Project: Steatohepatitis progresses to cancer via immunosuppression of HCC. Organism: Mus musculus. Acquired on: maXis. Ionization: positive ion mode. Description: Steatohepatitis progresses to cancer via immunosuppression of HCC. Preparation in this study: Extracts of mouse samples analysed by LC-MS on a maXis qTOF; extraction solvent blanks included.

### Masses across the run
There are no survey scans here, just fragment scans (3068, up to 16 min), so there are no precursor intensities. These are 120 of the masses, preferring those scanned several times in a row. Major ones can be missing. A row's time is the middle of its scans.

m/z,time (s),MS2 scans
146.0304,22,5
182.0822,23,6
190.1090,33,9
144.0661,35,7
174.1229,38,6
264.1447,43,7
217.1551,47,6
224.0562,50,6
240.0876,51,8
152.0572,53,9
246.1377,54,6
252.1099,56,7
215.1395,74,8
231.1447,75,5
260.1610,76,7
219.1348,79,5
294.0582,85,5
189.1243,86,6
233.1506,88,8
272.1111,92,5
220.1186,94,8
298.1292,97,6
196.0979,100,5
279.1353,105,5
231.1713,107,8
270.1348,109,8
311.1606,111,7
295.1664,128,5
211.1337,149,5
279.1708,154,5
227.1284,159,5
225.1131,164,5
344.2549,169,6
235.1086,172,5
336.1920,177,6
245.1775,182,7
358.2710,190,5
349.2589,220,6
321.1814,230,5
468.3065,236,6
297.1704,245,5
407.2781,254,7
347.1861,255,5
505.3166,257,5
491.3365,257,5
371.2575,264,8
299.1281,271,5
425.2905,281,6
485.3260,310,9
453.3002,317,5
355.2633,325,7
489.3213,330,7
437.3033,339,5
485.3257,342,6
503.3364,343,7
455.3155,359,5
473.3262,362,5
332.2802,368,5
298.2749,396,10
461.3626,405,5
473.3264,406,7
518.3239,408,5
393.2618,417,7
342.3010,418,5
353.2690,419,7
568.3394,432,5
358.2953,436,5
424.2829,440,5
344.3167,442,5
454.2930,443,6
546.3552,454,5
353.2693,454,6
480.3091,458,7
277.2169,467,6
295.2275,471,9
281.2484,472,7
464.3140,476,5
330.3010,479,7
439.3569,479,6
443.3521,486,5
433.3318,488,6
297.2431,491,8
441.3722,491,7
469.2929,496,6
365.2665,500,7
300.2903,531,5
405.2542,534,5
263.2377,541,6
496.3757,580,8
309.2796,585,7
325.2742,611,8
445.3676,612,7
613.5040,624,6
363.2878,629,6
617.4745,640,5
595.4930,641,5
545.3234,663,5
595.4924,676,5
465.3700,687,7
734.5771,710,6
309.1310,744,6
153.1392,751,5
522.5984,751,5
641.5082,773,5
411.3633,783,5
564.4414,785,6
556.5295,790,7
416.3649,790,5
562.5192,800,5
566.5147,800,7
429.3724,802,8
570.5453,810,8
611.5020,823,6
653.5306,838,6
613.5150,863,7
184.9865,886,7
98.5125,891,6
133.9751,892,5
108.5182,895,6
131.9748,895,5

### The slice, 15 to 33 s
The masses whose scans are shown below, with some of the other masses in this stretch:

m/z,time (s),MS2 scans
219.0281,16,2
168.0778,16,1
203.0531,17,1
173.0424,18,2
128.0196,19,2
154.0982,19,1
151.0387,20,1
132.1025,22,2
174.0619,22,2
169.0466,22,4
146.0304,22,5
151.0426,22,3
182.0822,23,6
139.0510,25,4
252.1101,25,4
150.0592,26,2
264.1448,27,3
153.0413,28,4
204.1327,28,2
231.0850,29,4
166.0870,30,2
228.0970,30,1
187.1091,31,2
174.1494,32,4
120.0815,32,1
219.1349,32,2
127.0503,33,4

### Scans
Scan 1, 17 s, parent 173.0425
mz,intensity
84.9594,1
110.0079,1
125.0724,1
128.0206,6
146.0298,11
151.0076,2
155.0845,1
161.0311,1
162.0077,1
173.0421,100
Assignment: Mass differences fit CH3NO to 128.0206.

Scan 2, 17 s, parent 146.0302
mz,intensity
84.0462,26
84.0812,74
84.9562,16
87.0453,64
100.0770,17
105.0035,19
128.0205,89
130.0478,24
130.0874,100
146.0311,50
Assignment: Mass differences fit H2O to 128.0205. Low-mass fragments fit 87.0453 C4H7O2+.

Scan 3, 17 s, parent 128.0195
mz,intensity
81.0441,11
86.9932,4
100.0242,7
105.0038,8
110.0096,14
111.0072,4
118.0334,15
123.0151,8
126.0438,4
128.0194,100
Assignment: Mass differences fit H2O to 110.0096, CO to 100.0242.

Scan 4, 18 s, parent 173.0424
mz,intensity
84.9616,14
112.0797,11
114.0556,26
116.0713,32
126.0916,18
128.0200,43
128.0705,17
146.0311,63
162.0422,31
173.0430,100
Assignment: Mass differences fit HCN to 146.0311, CH3NO to 128.0200.

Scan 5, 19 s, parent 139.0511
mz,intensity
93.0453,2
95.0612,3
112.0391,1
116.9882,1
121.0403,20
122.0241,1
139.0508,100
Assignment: Likely Urocanic acid, O=C(O)C=Cc1cnc[nH]1 (C6H6N2O2, [M+H]+). Likely class: Azoles.
Structure candidates for C6H6N2O2 [M+H]+, most likely first: Urocanic acid, O=C(O)C=Cc1cnc[nH]1 (0.79); something else (0.21)
Fragment ions: m/z 93.0453 C5H5N2+ loss of CH2O2; m/z 95.0612 C5H7N2+ loss of CO2; m/z 112.0391 C5H6NO2+ loss of HCN; m/z 121.0403 C6H5N2O+ loss of H2O; m/z 122.0241 C6H4NO2+ loss of NH3; m/z 139.0508 precursor

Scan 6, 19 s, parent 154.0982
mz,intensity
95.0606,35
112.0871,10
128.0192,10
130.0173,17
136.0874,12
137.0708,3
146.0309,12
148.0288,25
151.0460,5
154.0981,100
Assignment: Likely formula C7H11N3O ([M+H]+, ion C7H12N3O+).

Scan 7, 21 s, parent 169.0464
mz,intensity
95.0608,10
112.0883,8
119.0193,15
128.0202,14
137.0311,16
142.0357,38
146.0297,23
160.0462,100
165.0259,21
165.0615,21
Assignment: Mass differences fit HCN to 142.0357.

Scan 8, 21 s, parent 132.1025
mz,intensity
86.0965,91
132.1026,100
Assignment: [M+H]+ of C6H13NO2; a weak lead is Leucine, CC(C)CC(N)C(=O)O or something close to it. Likely class: Carboxylic acids and derivatives.
Fragment ions: m/z 86.0965 C5H12N+ loss of CH2O2; m/z 132.1026 precursor

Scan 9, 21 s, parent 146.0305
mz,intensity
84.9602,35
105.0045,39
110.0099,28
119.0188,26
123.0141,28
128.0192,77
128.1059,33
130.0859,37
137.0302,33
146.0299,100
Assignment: Mass differences fit H2O to 128.0192, HCN to 119.0188, 2 H2O to 110.0099.

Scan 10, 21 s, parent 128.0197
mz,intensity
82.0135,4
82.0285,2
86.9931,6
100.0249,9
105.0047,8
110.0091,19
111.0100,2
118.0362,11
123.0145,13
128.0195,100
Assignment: Mass differences fit H2O to 110.0091, CO to 100.0249, CH2O2 to 82.0135.

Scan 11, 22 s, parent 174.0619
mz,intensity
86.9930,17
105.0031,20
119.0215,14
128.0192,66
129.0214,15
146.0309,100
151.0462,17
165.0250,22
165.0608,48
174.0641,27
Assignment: Mass differences fit C2H4 to 146.0309, C2H6O to 128.0192.

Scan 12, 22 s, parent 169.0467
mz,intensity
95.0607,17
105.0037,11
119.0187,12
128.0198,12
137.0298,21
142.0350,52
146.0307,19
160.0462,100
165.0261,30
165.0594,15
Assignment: Mass differences fit HCN to 142.0350. Low-mass fragments fit 95.0607 C5H7N2+.

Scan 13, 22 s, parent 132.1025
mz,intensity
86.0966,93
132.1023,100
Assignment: [M+H]+ of C6H13NO2; a weak lead is Leucine, CC(C)CC(N)C(=O)O or something close to it.
Fragment ions: m/z 86.0966 C5H12N+ loss of CH2O2; m/z 132.1023 precursor

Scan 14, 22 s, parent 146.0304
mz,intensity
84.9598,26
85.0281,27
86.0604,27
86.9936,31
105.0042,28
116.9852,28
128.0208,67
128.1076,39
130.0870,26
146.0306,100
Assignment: Mass differences fit H2O to 128.0208.

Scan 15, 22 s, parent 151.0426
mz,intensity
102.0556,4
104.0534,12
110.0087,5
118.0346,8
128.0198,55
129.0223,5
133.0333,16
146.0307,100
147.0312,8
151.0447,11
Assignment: Ion formula probably C5H11O3S+. This ion alone may not settle the call. Much of the strong signal is not assigned to this ion.

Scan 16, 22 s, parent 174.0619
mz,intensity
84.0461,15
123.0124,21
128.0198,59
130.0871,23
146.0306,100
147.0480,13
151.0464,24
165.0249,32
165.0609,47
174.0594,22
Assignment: Mass differences fit C2H4 to 146.0306, C2H6O to 128.0198.

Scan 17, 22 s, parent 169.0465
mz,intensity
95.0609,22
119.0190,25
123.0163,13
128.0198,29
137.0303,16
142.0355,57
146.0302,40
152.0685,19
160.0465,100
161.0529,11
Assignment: Mass differences fit HCN to 142.0355.

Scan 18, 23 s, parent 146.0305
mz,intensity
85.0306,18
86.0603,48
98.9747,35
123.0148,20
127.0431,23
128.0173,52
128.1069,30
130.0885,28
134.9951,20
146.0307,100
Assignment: Unassigned.

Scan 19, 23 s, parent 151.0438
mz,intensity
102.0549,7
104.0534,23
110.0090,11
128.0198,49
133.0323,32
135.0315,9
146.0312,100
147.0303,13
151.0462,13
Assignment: Mass differences fit H2O to 133.0323.

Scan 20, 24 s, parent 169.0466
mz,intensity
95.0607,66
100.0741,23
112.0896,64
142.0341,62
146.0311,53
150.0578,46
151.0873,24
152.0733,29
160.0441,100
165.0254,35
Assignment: Low-mass fragments fit 95.0607 C5H7N2+.

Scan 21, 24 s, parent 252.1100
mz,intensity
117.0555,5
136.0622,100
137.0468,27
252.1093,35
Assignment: Tentatively Deoxyadenosine, Nc1ncnc2c1ncn2C1CC(O)C(CO)O1 (C10H13N5O3, [M+H]+).
Structure candidates for C10H13N5O3 [M+H]+, most likely first: Deoxyadenosine, Nc1ncnc2c1ncn2C1CC(O)C(CO)O1 (0.51); cordycepin, Nc1ncnc2c1ncn2C1OC(CO)CC1O (0.10); 5'-deoxyadenosine, CC1OC(n2cnc3c(N)ncnc32)C(O)C1O (0.07); something else (0.32)
Fragment ions: m/z 117.0555 C5H9O3+; m/z 136.0622 C5H6N5+; m/z 137.0468 C5H5N4O+; m/z 252.1093 precursor

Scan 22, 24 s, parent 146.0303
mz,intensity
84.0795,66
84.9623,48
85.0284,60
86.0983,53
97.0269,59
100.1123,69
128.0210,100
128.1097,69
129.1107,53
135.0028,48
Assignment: Mass differences fit H2O to 128.0210.

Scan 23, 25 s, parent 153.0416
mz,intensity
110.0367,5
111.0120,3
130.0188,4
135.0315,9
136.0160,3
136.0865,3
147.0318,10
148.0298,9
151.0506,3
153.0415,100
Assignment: The ion is C5H5N4O2+. A better scan would help confirm this.

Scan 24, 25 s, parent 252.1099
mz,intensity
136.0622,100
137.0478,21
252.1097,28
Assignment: Tentatively Deoxyadenosine, Nc1ncnc2c1ncn2C1CC(O)C(CO)O1 (C10H13N5O3, [M+H]+).
Structure candidates for C10H13N5O3 [M+H]+, most likely first: Deoxyadenosine, Nc1ncnc2c1ncn2C1CC(O)C(CO)O1 (0.52); cordycepin, Nc1ncnc2c1ncn2C1OC(CO)CC1O (0.10); 5'-deoxyadenosine, CC1OC(n2cnc3c(N)ncnc32)C(O)C1O (0.07); something else (0.31)
Fragment ions: m/z 136.0622 C5H6N5+; m/z 252.1097 precursor

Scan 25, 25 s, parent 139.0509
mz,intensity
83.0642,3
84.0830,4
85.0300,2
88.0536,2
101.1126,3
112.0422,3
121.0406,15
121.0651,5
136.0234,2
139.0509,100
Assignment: Likely formula C6H6N2O2 ([M+H]+, ion C6H7N2O2+).

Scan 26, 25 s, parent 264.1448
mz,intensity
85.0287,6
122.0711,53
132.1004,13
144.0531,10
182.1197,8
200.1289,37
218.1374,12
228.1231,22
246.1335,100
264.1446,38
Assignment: Likely formula C11H21NO6 ([M+H]+, ion C11H22NO6+).
Structure candidates for C11H21NO6 [M+H]+, most likely first: CC(C)CC(NCC(=O)C(O)C(O)CO)C(=O)O (0.13); something else (0.87)
Fragment ions: m/z 85.0287 C4H5O2+; m/z 200.1289 C10H18NO3+ loss of CH2O2 + H2O; m/z 218.1374 C10H20NO4+ loss of CH2O2; m/z 228.1231 C11H18NO4+ loss of 2 H2O; m/z 246.1335 C11H20NO5+ loss of H2O; m/z 264.1446 precursor

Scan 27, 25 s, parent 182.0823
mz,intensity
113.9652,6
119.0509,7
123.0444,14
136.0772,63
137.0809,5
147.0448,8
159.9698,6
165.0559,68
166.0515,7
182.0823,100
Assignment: Likely Tyrosine, NC(Cc1ccc(O)cc1)C(=O)O (C9H11NO3, [M+H]+). Likely class: Carboxylic acids and derivatives.
Structure candidates for C9H11NO3 [M+H]+, most likely first: Tyrosine, NC(Cc1ccc(O)cc1)C(=O)O (0.84); something else (0.16)
Fragment ions: m/z 123.0444 C7H7O2+ loss of C2H5NO; m/z 136.0772 C8H10NO+ tyrosine immonium; m/z 147.0448 C9H7O2+ loss of H2O + NH3; m/z 165.0559 C9H9O3+ loss of NH3; m/z 166.0515 C8H8NO3+ loss of CH4; m/z 182.0823 precursor

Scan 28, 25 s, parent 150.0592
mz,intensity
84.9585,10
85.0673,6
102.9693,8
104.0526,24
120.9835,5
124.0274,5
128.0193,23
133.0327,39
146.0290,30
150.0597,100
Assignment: Likely formula C5H11NO2S ([M+H]+, ion C5H12NO2S+).

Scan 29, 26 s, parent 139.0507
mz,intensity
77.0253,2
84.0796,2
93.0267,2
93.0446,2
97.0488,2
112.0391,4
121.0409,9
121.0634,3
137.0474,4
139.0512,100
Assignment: Likely formula C6H6N2O2 ([M+H]+, ion C6H7N2O2+). A better scan would help confirm this.
Structure candidates for C6H6N2O2 [M+H]+, most likely first: 2-aminonicotinic acid, Nc1ncccc1C(=O)O (0.18); 6-aminonicotinic acid, Nc1ccc(C(=O)O)cn1 (0.06); Urocanic acid, O=C(O)C=Cc1cnc[nH]1 (0.06); something else (0.70)
Fragment ions: m/z 93.0446 C5H5N2+ loss of CH2O2; m/z 112.0391 C5H6NO2+ loss of HCN; m/z 121.0409 C6H5N2O+ loss of H2O; m/z 139.0512 precursor

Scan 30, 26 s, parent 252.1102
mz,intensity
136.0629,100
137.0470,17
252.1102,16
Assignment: Tentatively Deoxyadenosine, Nc1ncnc2c1ncn2C1CC(O)C(CO)O1 (C10H13N5O3, [M+H]+).
Structure candidates for C10H13N5O3 [M+H]+, most likely first: Deoxyadenosine, Nc1ncnc2c1ncn2C1CC(O)C(CO)O1 (0.57); 5'-deoxyadenosine, CC1OC(n2cnc3c(N)ncnc32)C(O)C1O (0.04); cordycepin, Nc1ncnc2c1ncn2C1OC(CO)CC1O (0.04); something else (0.35)
Fragment ions: m/z 136.0629 C5H6N5+; m/z 137.0470 C5H5N4O+; m/z 252.1102 precursor

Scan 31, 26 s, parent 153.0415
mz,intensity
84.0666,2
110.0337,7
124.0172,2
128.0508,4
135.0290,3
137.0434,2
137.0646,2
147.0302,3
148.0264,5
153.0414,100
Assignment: Ion formula probably C5H5N4O2+.

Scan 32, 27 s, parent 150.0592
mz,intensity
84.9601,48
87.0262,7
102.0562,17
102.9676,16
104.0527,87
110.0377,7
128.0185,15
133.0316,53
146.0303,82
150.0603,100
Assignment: Mass differences fit CH2O2 to 104.0527, CH4S to 102.0562. Low-mass fragments fit 102.0562 C4H8NO2+.

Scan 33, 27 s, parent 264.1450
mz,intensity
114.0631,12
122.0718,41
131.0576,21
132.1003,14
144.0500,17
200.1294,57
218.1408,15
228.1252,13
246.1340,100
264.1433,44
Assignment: The ion is C11H22NO6+. A better scan would help confirm this.
Fragment ions: m/z 200.1294 C10H18NO3+ loss of CH2O2 + H2O; m/z 218.1408 C10H20NO4+ loss of CH2O2; m/z 228.1252 C11H18NO4+ loss of 2 H2O; m/z 246.1340 C11H20NO5+ loss of H2O; m/z 264.1433 precursor

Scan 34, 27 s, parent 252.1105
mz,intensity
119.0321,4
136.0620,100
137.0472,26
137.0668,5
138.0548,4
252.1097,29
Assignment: Tentatively Deoxyadenosine, Nc1ncnc2c1ncn2C1CC(O)C(CO)O1 (C10H13N5O3, [M+H]+).
Structure candidates for C10H13N5O3 [M+H]+, most likely first: Deoxyadenosine, Nc1ncnc2c1ncn2C1CC(O)C(CO)O1 (0.57); 5'-deoxyadenosine, CC1OC(n2cnc3c(N)ncnc32)C(O)C1O (0.04); cordycepin, Nc1ncnc2c1ncn2C1OC(CO)CC1O (0.04); something else (0.35)
Fragment ions: m/z 136.0620 C5H6N5+; m/z 138.0548 C7H8NO2+; m/z 252.1097 precursor

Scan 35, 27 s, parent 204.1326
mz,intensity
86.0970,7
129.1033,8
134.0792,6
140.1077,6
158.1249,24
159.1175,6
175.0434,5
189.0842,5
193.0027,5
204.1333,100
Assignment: Ion formula probably C8H18N3O3+. This spectrum alone may not be enough to confirm it.

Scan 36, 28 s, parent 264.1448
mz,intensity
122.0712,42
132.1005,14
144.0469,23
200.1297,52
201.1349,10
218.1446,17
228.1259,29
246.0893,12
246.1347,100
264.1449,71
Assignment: Likely formula C11H21NO6 ([M+H]+, ion C11H22NO6+). Likely class: Carboxylic acids and derivatives. A better scan would help confirm this.
Structure candidates for C11H21NO6 [M+H]+, most likely first: CC(C)CC(NCC(=O)C(O)C(O)CO)C(=O)O (0.17); CC(C)CC(NCC1(O)OCC(O)C1O)C(=O)O (in silico) (0.05); something else (0.78)
Fragment ions: m/z 200.1297 C10H18NO3+ loss of CH2O2 + H2O; m/z 246.1347 C11H20NO5+ loss of H2O; m/z 264.1449 precursor

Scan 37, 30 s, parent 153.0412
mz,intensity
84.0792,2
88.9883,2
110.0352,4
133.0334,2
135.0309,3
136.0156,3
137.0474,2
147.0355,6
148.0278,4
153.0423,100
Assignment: Likely formula C5H4N4O2 ([M+H]+, ion C5H5N4O2+).

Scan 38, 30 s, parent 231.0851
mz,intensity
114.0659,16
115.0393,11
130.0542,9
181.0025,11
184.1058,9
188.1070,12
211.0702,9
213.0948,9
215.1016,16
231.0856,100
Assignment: Ion formula probably C8H16NaO6+. This ion alone may not settle the call.

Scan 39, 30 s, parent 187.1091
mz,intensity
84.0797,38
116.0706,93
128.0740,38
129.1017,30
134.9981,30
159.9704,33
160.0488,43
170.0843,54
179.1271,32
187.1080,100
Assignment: The ion is C8H15N2O3+. A better scan would help confirm this. Much of the strong signal is not assigned to this ion.

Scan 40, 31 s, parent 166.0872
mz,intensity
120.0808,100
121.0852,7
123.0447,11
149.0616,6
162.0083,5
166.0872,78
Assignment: The ion is C9H12NO2+. A better scan would help confirm this.
Structure candidates for C9H8O2 [M+NH4]+, most likely first: Cinnamic acid, O=C(O)C=Cc1ccccc1 (0.23); something else (0.77)
Fragment ions: m/z 120.0808 C8H10N+ loss of CH2O2; m/z 123.0447 C7H7O2+ loss of C2H5N; m/z 166.0872 precursor

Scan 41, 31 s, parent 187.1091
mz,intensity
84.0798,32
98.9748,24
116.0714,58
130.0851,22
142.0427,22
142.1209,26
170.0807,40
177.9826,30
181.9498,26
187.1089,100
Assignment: Ion formula probably C8H15N2O3+.

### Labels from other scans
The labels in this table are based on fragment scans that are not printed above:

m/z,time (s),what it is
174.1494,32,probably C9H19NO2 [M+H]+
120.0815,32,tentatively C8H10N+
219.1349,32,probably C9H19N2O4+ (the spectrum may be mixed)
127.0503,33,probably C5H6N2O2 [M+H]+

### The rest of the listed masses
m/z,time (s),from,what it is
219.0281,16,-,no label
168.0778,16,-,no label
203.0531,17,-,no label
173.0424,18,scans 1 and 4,no label
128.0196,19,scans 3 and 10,no label
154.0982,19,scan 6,probably C7H11N3O [M+H]+
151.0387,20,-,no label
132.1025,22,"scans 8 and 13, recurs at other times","tentatively Leucine or an isomer, C6H13NO2 [M+H]+ (perhaps background, or a peak's tail)"
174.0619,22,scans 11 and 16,no label
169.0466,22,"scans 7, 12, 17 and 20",no label
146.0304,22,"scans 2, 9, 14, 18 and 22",no label
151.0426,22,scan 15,tentatively C5H11O3S+ (the spectrum may be mixed)
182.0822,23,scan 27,"likely Tyrosine, C9H11NO3 [M+H]+"
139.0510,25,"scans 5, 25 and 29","likely Urocanic acid, C6H6N2O2 [M+H]+"
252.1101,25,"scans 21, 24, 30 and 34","tentatively Deoxyadenosine, C10H13N5O3 [M+H]+"
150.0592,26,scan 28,probably C5H11NO2S [M+H]+
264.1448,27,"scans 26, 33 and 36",probably C11H21NO6 [M+H]+
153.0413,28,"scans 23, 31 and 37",probably C5H4N4O2 [M+H]+
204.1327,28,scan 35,tentatively C8H18N3O3+
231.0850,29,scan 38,tentatively C8H16NaO6+
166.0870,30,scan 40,probably C9H12NO2+
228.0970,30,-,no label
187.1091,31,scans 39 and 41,probably C8H15N2O3+ (the spectrum may be mixed)